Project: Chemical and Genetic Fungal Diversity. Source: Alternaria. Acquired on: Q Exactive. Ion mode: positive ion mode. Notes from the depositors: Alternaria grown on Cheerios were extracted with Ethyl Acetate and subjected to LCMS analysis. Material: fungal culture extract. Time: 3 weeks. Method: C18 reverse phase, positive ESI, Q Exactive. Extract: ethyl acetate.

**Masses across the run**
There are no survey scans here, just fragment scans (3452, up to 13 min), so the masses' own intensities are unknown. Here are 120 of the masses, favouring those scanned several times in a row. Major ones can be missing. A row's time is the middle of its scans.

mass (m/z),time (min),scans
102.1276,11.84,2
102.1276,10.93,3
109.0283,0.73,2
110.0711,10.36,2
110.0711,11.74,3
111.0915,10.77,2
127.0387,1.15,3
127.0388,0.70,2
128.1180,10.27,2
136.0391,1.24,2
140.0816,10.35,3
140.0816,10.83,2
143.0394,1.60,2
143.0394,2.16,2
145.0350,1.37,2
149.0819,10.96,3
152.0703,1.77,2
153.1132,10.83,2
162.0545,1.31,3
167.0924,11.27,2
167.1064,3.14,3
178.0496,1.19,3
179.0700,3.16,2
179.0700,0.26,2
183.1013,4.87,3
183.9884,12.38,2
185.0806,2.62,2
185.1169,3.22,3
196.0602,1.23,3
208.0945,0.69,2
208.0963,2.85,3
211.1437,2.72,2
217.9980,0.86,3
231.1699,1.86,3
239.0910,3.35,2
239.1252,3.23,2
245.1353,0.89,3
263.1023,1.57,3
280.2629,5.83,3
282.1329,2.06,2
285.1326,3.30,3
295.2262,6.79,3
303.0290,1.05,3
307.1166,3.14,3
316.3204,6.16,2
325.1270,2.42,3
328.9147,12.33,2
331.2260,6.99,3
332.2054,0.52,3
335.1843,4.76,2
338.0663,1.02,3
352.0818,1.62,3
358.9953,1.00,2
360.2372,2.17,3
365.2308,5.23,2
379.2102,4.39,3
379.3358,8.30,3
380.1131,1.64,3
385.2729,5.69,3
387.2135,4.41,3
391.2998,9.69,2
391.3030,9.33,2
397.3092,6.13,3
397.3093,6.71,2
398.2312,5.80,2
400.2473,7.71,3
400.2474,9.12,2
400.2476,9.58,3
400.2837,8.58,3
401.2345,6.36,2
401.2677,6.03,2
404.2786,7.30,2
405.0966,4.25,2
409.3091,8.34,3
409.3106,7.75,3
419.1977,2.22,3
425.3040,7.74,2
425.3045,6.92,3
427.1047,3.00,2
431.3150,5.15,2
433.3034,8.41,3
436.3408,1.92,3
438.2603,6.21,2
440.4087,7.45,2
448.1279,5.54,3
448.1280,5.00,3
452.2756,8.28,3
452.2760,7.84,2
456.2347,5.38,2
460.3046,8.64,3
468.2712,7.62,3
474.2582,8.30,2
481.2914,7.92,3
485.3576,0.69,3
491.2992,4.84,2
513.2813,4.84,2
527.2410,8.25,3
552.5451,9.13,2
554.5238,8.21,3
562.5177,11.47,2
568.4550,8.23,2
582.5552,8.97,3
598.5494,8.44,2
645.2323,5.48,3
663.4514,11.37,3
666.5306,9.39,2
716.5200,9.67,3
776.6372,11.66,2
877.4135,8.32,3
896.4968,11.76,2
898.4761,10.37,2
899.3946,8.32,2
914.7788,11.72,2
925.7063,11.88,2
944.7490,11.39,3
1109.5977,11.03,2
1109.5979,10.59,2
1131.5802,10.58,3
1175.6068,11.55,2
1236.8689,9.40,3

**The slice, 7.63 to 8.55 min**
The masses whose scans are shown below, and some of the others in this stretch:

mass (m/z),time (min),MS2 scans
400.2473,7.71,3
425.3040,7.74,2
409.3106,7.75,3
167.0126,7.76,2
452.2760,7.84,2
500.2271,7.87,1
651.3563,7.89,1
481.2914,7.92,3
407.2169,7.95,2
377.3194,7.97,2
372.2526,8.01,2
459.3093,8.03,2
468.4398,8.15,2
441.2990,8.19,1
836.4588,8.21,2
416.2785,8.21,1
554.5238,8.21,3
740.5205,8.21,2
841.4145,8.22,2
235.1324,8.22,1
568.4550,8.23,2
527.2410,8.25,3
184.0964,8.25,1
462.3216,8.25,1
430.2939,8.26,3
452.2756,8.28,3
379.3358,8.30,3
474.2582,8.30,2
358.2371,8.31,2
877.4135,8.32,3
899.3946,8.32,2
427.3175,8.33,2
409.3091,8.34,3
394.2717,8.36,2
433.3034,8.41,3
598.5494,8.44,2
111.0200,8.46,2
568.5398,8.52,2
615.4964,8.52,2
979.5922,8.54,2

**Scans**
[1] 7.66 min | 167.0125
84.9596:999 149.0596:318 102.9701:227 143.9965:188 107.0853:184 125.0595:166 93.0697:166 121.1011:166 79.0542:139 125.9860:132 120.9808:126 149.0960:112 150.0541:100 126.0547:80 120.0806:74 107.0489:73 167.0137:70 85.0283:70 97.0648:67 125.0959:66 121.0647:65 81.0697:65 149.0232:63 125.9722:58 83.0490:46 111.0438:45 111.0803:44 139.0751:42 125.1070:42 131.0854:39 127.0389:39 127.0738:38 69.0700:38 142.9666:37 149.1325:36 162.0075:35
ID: Best ion formula, uncertain: C11H3O2+. Possibly formed in the source. Some main peaks are unassigned, so the spectrum may be mixed.

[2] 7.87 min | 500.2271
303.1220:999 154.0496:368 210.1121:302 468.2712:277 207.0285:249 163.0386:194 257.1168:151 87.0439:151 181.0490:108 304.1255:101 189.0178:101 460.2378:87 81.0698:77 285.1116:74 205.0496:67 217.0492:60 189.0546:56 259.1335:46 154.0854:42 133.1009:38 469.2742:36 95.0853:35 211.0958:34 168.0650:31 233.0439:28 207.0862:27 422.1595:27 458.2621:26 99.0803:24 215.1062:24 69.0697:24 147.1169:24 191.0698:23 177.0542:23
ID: Ion C27H34NO8+, likely [M+H]+ of C27H33NO8; structure open. Estimated probability 0.73.
Annotated peaks:
81.0698 = C6H9+
87.0439 = C4H7O2+
154.0496 = C7H8NO3+
154.0854 = C8H12NO2+
163.0386 = C9H7O3+
181.0490 = C9H9O4+
189.0546 = C11H9O3+
205.0496 = C11H9O4+
207.0285 = C10H7O5+
210.1121 = C11H16NO3+
217.0492 = C12H9O4+
257.1168 = C16H17O3+
285.1116 = C17H17O4+
303.1220 = C17H19O5+

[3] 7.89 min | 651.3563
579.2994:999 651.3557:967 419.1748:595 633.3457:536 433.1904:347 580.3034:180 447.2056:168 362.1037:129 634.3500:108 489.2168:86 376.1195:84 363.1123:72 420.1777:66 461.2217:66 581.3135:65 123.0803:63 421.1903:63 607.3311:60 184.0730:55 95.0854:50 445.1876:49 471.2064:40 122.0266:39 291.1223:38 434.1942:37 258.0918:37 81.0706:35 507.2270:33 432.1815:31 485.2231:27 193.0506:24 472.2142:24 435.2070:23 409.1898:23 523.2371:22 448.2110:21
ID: Neutral losses: H2O to 633.3457. Low-mass fragments fit 123.0803 C8H11O+.

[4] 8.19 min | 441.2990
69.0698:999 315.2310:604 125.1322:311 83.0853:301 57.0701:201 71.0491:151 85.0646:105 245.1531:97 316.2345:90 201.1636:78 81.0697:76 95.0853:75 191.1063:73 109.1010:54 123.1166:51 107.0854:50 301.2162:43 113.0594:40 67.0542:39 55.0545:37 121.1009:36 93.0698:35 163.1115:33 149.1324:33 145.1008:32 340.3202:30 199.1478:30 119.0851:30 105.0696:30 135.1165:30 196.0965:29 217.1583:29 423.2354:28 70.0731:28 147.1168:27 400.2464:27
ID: The ion is C28H41O4+. Estimated probability 0.93.
Annotated peaks:
57.0701 = C4H9+
69.0698 = C5H9+
71.0491 = C4H7O+
81.0697 = C6H9+
83.0853 = C6H11+
85.0646 = C5H9O+
95.0853 = C7H11+
107.0854 = C8H11+
109.1010 = C8H13+
113.0594 = C6H9O2+
123.1166 = C9H15+
125.1322 = C9H17+
191.1063 = C12H15O2+
201.1636 = C15H21+
245.1531 = C16H21O2+
301.2162 = C20H29O2+
315.2310 = C21H31O2+

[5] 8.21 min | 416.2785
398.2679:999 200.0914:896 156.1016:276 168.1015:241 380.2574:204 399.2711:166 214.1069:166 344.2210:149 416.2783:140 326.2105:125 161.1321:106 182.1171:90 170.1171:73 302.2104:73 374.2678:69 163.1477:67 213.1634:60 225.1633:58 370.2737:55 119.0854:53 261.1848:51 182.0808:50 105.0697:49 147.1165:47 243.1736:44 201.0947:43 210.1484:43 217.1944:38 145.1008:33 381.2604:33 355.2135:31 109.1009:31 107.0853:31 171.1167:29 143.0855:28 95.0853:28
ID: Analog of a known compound (CCC(C)c1c(O)c(C(=O)C2C3C(C)CC(C)CC3C=CC2C2(C)OC2C)c(O)n1C); mass difference -14.0157, -CH2. Likely C25H37NO4, observed as [M+H]+. Most simply one CH2 fewer (demethylated form or lower homolog), position undetermined. The scaffold is a hypothesis.
Annotated peaks:
95.0853 = C7H11+
105.0697 = C8H9+
107.0853 = C8H11+
109.1009 = C8H13+
119.0854 = C9H11+
143.0855 = C11H11+
145.1008 = C11H13+
147.1165 = C11H15+
156.1016 = C8H14NO2+
161.1321 = C12H17+
163.1477 = C12H19+
168.1015 = C9H14NO2+
170.1171 = C9H16NO2+
171.1167 = C13H15+
182.0808 = C9H12NO3+
182.1171 = C10H16NO2+
200.0914 = C9H14NO4+
210.1484 = C12H20NO2+
213.1634 = C16H21+
214.1069 = C10H16NO4+
217.1944 = C16H25+
225.1633 = C17H21+
243.1736 = C17H23O+
261.1848 = C17H25O2+
302.2104 = C19H28NO2+
326.2105 = C21H28NO2+ (C4H10O2 lost)
344.2210 = C21H30NO3+ (C4H8O lost)
370.2737 = C24H36NO2+ (CH2O2 lost)
374.2678 = C23H36NO3+ (C2H2O lost)
380.2574 = C25H34NO2+ (2 H2O lost)
398.2679 = C25H36NO3+ (H2O lost)
416.2783 = precursor

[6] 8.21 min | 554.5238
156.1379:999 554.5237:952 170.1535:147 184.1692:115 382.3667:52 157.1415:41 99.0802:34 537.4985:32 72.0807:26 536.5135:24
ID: Ion C33H68N3O3+; neutral C33H67N3O3, RDBE 2; structure open.
Annotated peaks:
156.1379 = C9H18NO+
170.1535 = C10H20NO+
184.1692 = C11H22NO+
382.3667 = C24H48NO2+
554.5237 = precursor

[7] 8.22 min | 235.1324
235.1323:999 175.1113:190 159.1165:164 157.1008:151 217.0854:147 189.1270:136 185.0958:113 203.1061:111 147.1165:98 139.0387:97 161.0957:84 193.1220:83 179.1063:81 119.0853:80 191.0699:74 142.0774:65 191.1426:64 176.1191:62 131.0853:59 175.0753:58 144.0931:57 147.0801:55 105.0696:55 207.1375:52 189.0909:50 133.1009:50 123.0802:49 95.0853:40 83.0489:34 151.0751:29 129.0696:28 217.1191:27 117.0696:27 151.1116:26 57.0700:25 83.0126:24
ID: The ion is C14H19O3+. Estimated probability 1.00.
Annotated peaks:
57.0700 = C4H9+
83.0126 = C4H3O2+
83.0489 = C5H7O+
95.0853 = C7H11+
105.0696 = C8H9+
117.0696 = C9H9+
119.0853 = C9H11+
123.0802 = C8H11O+
129.0696 = C10H9+
131.0853 = C10H11+
133.1009 = C10H13+
139.0387 = C7H7O3+ (C7H12 lost)
142.0774 = C11H10+•
144.0931 = C11H12+•
147.0801 = C10H11O+ (C4H8O2 lost)
147.1165 = C11H15+ (C3H4O3 lost)
151.0751 = C9H11O2+ (C5H8O lost)
151.1116 = C10H15O+ (C4H4O2 lost)
157.1008 = C12H13+ (C2H6O3 lost)
159.1165 = C12H15+ (C2H4O3 lost)
161.0957 = C11H13O+ (C3H6O2 lost)
175.0753 = C11H11O2+ (C3H8O lost)
175.1113 = C12H15O+ (C2H4O2 lost)
176.1191 = C12H16O+•
179.1063 = C11H15O2+ (C3H4O lost)
185.0958 = C13H13O+
189.0909 = C12H13O2+ (C2H6O lost)
189.1270 = C13H17O+ (CH2O2 lost)
191.0699 = C11H11O3+ (C3H8 lost)
191.1426 = C13H19O+ (CO2 lost)
193.1220 = C12H17O2+ (C2H2O lost)
203.1061 = C13H15O2+ (CH4O lost)
207.1375 = C13H19O2+ (CO lost)
235.1323 = precursor

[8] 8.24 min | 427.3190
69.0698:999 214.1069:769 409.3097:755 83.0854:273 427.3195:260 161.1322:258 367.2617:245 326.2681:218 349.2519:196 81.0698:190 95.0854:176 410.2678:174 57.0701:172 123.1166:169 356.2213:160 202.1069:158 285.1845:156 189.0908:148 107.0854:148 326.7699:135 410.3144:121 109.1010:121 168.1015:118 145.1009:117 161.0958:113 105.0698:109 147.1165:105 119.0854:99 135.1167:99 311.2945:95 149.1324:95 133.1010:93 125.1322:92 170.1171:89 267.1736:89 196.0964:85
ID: The ion is C28H43O3+. Estimated probability 1.00. Likely class: Steroids and steroid derivatives.
Annotated peaks:
57.0701 = C4H9+
69.0698 = C5H9+
81.0698 = C6H9+
83.0854 = C6H11+
95.0854 = C7H11+
105.0698 = C8H9+
107.0854 = C8H11+
109.1010 = C8H13+
119.0854 = C9H11+
123.1166 = C9H15+
125.1322 = C9H17+
133.1010 = C10H13+
135.1167 = C10H15+
145.1009 = C11H13+
147.1165 = C11H15+
149.1324 = C11H17+
161.0958 = C11H13O+
161.1322 = C12H17+
189.0908 = C12H13O2+
267.1736 = C19H23O+
285.1845 = C19H25O2+
311.2945 = C20H39O2+
349.2519 = C25H33O+
367.2617 = C25H35O2+ (C3H8O lost)
409.3097 = C28H41O2+ (H2O lost)
427.3195 = precursor

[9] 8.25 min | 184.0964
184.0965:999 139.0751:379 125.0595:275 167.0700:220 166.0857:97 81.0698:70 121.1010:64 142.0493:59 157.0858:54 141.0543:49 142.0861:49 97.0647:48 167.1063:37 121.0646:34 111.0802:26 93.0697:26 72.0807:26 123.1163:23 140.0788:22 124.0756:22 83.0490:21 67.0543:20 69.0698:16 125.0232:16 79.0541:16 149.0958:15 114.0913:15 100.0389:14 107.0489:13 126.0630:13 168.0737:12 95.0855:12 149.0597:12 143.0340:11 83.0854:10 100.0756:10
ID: The ion is C9H14NO3+. Estimated probability 1.00.
Annotated peaks:
67.0543 = C5H7+
69.0698 = C5H9+
72.0807 = C4H10N+
79.0541 = C6H7+
81.0698 = C6H9+
83.0490 = C5H7O+
93.0697 = C7H9+ (C2H5NO3 lost)
97.0647 = C6H9O+ (C3H5NO2 lost)
111.0802 = C7H11O+ (C2H3NO2 lost)
121.0646 = C8H9O+ (CH5NO2 lost)
124.0756 = C7H10NO+ (C2H4O2 lost)
125.0232 = C6H5O3+ (C3H9N lost)
125.0595 = C7H9O2+ (C2H5NO lost)
139.0751 = C8H11O2+ (CH3NO lost)
141.0543 = C7H9O3+ (C2H5N lost)
142.0493 = C6H8NO3+ (C3H6 lost)
142.0861 = C7H12NO2+ (C2H2O lost)
157.0858 = C8H13O3+ (HCN lost)
166.0857 = C9H12NO2+ (H2O lost)
167.0700 = C9H11O3+ (NH3 lost)
184.0965 = precursor

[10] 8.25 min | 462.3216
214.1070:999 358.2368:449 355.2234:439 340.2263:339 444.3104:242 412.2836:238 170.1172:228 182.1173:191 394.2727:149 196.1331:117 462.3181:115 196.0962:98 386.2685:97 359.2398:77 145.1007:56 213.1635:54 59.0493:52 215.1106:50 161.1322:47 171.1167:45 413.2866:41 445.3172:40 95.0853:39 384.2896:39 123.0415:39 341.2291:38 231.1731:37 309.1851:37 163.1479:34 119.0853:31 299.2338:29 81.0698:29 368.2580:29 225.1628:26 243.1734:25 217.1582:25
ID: Ion C27H44NO5+, likely [M+H]+ of C27H43NO5; structure open. Estimated probability 0.77.
Annotated peaks:
59.0493 = C3H7O+
145.1007 = C11H13+
161.1322 = C12H17+
170.1172 = C9H16NO2+
171.1167 = C13H15+
182.1173 = C10H16NO2+
196.0962 = C10H14NO3+
196.1331 = C11H18NO2+
213.1635 = C16H21+
214.1070 = C10H16NO4+
358.2368 = C22H32NO3+
386.2685 = C24H36NO3+ (C3H8O2 lost)
394.2727 = C26H36NO2+
412.2836 = C26H38NO3+
444.3104 = C27H42NO4+ (H2O lost)
462.3181 = precursor

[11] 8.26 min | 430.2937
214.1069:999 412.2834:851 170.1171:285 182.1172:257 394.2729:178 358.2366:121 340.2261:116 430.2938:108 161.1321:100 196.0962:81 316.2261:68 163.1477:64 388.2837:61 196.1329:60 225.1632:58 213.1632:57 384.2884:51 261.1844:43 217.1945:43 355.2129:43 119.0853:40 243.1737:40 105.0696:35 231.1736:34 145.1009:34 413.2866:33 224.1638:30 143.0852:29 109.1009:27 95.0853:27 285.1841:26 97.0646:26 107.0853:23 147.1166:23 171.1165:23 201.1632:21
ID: Level 2: C26H39NO4 | [M+H]+ | CCC(C)c1c(O)c(C(=O)C2C3C(C)CC(C)CC3C=CC2C2(C)OC2C)c(O)n1C.
Annotated peaks:
95.0853 = C7H11+
97.0646 = C6H9O+
105.0696 = C8H9+
107.0853 = C8H11+
109.1009 = C8H13+
119.0853 = C9H11+
143.0852 = C11H11+
145.1009 = C11H13+
147.1166 = C11H15+
161.1321 = C12H17+
163.1477 = C12H19+
170.1171 = C9H16NO2+ (piece *c1c(O)c(C(C)CC)n(C)c1O)
171.1165 = C13H15+
182.1172 = C10H16NO2+
196.0962 = C10H14NO3+ (piece *C(=O)c1c(O)c(C(C)CC)n(C)c1O)
196.1329 = C11H18NO2+
201.1632 = C15H21+
213.1632 = C16H21+
214.1069 = C10H16NO4+
217.1945 = C16H25+
224.1638 = C13H22NO2+
225.1632 = C17H21+
231.1736 = C16H23O+
243.1737 = C17H23O+
261.1844 = C17H25O2+ (piece *C(=O)C1C2C(C)CC(C)CC2C=CC1C1(C)OC1C)
285.1841 = C19H25O2+
316.2261 = C20H30NO2+
340.2261 = C22H30NO2+ (C4H10O2 lost)
358.2366 = C22H32NO3+ (piece *C1C=CC2CC(C)CC(C)C2C1C(=O)c1c(O)c(C(C)CC)n(C)c1O)
384.2884 = C25H38NO2+ (CH2O2 lost)
388.2837 = C24H38NO3+ (C2H2O lost)
394.2729 = C26H36NO2+ (2 H2O lost)
412.2834 = C26H38NO3+ (H2O lost)
430.2938 = precursor

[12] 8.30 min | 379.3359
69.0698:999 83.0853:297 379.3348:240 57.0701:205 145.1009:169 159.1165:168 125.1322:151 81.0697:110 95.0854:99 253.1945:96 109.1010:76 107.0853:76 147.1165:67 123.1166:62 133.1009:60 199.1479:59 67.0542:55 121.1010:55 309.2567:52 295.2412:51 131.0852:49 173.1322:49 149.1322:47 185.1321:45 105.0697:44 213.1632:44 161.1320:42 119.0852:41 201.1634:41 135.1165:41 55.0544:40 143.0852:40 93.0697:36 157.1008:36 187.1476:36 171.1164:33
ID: The ion is C28H43+. Estimated probability 1.00. Likely class: Steroids and steroid derivatives.
Structure candidates, most likely first:
Ergosterol, CC(C)C(C)C=CC(C)C1CCC2C3=CC=C4CC(O)CCC4(C)C3CCC21C as [M+H-H2O]+ 0.26
CC(C)C(C)C=CC(C)C1CCC2C3C(O)C=C4CC(O)CCC4(C)C3CCC12C as [M+H-2H2O]+ 0.08
CC1=C(C=CC2=CCCC3(C)C2CCC3C(C)C=CC(C)C(C)C)CC(O)CC1 as [M+H-H2O]+ 0.04
ergosta-7,22-diene-3beta,6beta-diol, CC(C)C(C)C=CC(C)C1CCC2C3=CC(O)C4CC(O)CCC4(C)C3CCC21C as [M+H-2H2O]+ 0.03
other 0.59
Annotated peaks:
55.0544 = C4H7+
57.0701 = C4H9+
67.0542 = C5H7+
69.0698 = C5H9+
81.0697 = C6H9+
83.0853 = C6H11+
95.0854 = C7H11+
105.0697 = C8H9+
107.0853 = C8H11+
109.1010 = C8H13+
119.0852 = C9H11+
123.1166 = C9H15+
125.1322 = C9H17+
131.0852 = C10H11+
133.1009 = C10H13+
135.1165 = C10H15+
145.1009 = C11H13+
147.1165 = C11H15+
149.1322 = C11H17+
159.1165 = C12H15+
161.1320 = C12H17+
173.1322 = C13H17+
185.1321 = C14H17+
199.1479 = C15H19+
201.1634 = C15H21+
213.1632 = C16H21+
253.1945 = C19H25+
295.2412 = C22H31+ (C6H12 lost)
309.2567 = C23H33+ (C5H10 lost)
379.3348 = precursor

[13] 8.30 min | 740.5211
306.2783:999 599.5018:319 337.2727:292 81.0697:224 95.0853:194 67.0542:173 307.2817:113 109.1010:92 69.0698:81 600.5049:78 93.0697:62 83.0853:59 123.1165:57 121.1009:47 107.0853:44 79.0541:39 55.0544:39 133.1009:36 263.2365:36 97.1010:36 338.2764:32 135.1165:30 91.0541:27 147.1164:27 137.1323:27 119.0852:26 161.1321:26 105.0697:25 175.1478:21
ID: PE 36:4, C41H74NO8P, [M+H]+; phosphatidylethanolamine by its class-specific fragments.
Annotated peaks:
67.0542 = C5H7+
69.0698 = C5H9+
81.0697 = C6H9+
83.0853 = C6H11+
93.0697 = C7H9+
95.0853 = C7H11+
107.0853 = C8H11+
109.1010 = C8H13+
123.1165 = C9H15+
306.2783 = C20H36NO+
337.2727 = C21H37O3+
599.5018 = C39H67O4+

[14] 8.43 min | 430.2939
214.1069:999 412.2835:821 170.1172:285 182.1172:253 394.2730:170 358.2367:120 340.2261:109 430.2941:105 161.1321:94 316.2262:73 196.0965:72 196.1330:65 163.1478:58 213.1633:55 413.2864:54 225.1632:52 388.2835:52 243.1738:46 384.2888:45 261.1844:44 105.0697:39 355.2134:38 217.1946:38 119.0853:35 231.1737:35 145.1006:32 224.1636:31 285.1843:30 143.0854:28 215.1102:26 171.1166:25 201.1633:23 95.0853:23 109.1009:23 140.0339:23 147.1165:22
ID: [M+H]+ of C26H39NO4; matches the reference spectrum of CCC(C)c1c(O)c(C(=O)C2C3C(C)CC(C)CC3C=CC2C2(C)OC2C)c(O)n1C.
Annotated peaks:
95.0853 = C7H11+
105.0697 = C8H9+
109.1009 = C8H13+
119.0853 = C9H11+
140.0339 = C6H6NO3+
143.0854 = C11H11+
145.1006 = C11H13+
147.1165 = C11H15+
161.1321 = C12H17+
163.1478 = C12H19+
170.1172 = C9H16NO2+ (piece *c1c(O)c(C(C)CC)n(C)c1O)
171.1166 = C13H15+
182.1172 = C10H16NO2+
196.0965 = C10H14NO3+ (piece *C(=O)c1c(O)c(C(C)CC)n(C)c1O)
196.1330 = C11H18NO2+
201.1633 = C15H21+
213.1633 = C16H21+
214.1069 = C10H16NO4+
217.1946 = C16H25+
224.1636 = C13H22NO2+
225.1632 = C17H21+
231.1737 = C16H23O+
243.1738 = C17H23O+
261.1844 = C17H25O2+ (piece *C(=O)C1C2C(C)CC(C)CC2C=CC1C1(C)OC1C)
285.1843 = C19H25O2+
316.2262 = C20H30NO2+
340.2261 = C22H30NO2+ (C4H10O2 lost)
358.2367 = C22H32NO3+ (piece *C1C=CC2CC(C)CC(C)C2C1C(=O)c1c(O)c(C(C)CC)n(C)c1O)
384.2888 = C25H38NO2+ (CH2O2 lost)
388.2835 = C24H38NO3+ (C2H2O lost)
394.2730 = C26H36NO2+ (2 H2O lost)
412.2835 = C26H38NO3+ (H2O lost)
430.2941 = precursor

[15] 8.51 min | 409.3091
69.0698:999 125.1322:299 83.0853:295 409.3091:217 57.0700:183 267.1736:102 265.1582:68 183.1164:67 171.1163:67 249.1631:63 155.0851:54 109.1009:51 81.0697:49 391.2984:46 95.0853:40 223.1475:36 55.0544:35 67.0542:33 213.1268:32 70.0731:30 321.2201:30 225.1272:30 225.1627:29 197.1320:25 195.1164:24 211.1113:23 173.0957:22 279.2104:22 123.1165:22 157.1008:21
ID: The ion is C28H41O2+. Estimated probability 0.97.
Structure candidates for C28H40O2 [M+H]+, most likely first:
Tricholimbrin C, Cc1c2c(cc3c1CCC1(C)C3C(=O)CC1C(C)C=CC(C)C(C)C)CCC(O)C2 0.08
Citreoanthrasteroide A, Cc1c2c(cc3c1C(=O)CC1(C)C3CCC1C(C)C=CC(C)C(C)C)CCC(O)C2 0.03
other 0.89
Annotated peaks:
57.0700 = C4H9+
69.0698 = C5H9+
81.0697 = C6H9+
83.0853 = C6H11+
95.0853 = C7H11+
109.1009 = C8H13+
125.1322 = C9H17+
155.0851 = C12H11+
171.1163 = C13H15+
183.1164 = C14H15+
249.1631 = C19H21+
265.1582 = C19H21O+
267.1736 = C19H23O+
391.2984 = C28H39O+ (H2O lost)
409.3091 = precursor

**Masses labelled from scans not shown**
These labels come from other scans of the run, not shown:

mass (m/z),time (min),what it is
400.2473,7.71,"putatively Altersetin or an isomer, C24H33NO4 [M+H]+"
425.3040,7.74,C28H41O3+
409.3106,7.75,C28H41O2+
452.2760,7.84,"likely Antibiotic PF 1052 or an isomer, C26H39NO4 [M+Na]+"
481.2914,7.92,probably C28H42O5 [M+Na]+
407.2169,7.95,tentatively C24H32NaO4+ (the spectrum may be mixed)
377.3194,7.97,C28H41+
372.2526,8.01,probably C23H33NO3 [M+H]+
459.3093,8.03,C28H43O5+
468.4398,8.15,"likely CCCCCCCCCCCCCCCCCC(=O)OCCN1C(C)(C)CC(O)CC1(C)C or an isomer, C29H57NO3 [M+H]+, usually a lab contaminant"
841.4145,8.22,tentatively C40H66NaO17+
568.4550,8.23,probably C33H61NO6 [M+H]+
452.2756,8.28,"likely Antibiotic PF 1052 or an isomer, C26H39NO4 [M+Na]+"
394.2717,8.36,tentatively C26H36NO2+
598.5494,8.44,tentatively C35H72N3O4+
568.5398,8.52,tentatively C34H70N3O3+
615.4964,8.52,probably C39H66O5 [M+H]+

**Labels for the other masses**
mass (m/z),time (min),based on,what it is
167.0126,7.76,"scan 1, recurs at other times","tentatively C11H3O2+ (the spectrum may be mixed) (perhaps background, or a peak's tail)"
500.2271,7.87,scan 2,probably C27H33NO8 [M+H]+
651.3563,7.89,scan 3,no label
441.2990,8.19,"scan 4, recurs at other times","C28H41O4+ (perhaps background, or a peak's tail)"
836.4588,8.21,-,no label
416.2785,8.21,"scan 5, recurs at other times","probably C25H37NO4 [M+H]+ (perhaps background, or a peak's tail)"
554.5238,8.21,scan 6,C33H68N3O3+
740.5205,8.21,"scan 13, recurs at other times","PE 36:4, C41H74NO8P [M+H]+ (perhaps background, or a peak's tail)"
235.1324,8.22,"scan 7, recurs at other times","C14H19O3+ (perhaps background, or a peak's tail)"
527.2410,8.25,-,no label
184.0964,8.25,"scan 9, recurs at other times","C9H14NO3+ (perhaps background, or a peak's tail)"
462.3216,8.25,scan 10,probably C27H43NO5 [M+H]+
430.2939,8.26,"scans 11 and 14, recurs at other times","putatively CCC(C)c1c(O)c(C(=O)C2C3C(C)CC(C)CC3C=CC2C2(C)OC2C)c(O)n1C, C26H39NO4 [M+H]+ (perhaps background, or a peak's tail)"
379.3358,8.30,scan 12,C28H43+
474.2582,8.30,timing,probably [M+2Na-H]+ of the molecule that gives 452.2756 (likely Antibiotic PF 1052 or an isomer)
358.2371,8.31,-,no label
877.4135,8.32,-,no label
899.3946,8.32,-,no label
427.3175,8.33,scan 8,C28H43O3+
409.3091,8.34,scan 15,C28H41O2+
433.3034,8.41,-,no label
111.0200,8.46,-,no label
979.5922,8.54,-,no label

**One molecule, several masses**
- At 8.28 min, 2 masses probably come from one molecule, likely Antibiotic PF 1052 or an isomer (C26H39NO4): 452.2756 [M+Na]+ and 474.2582 [M+2Na-H]+.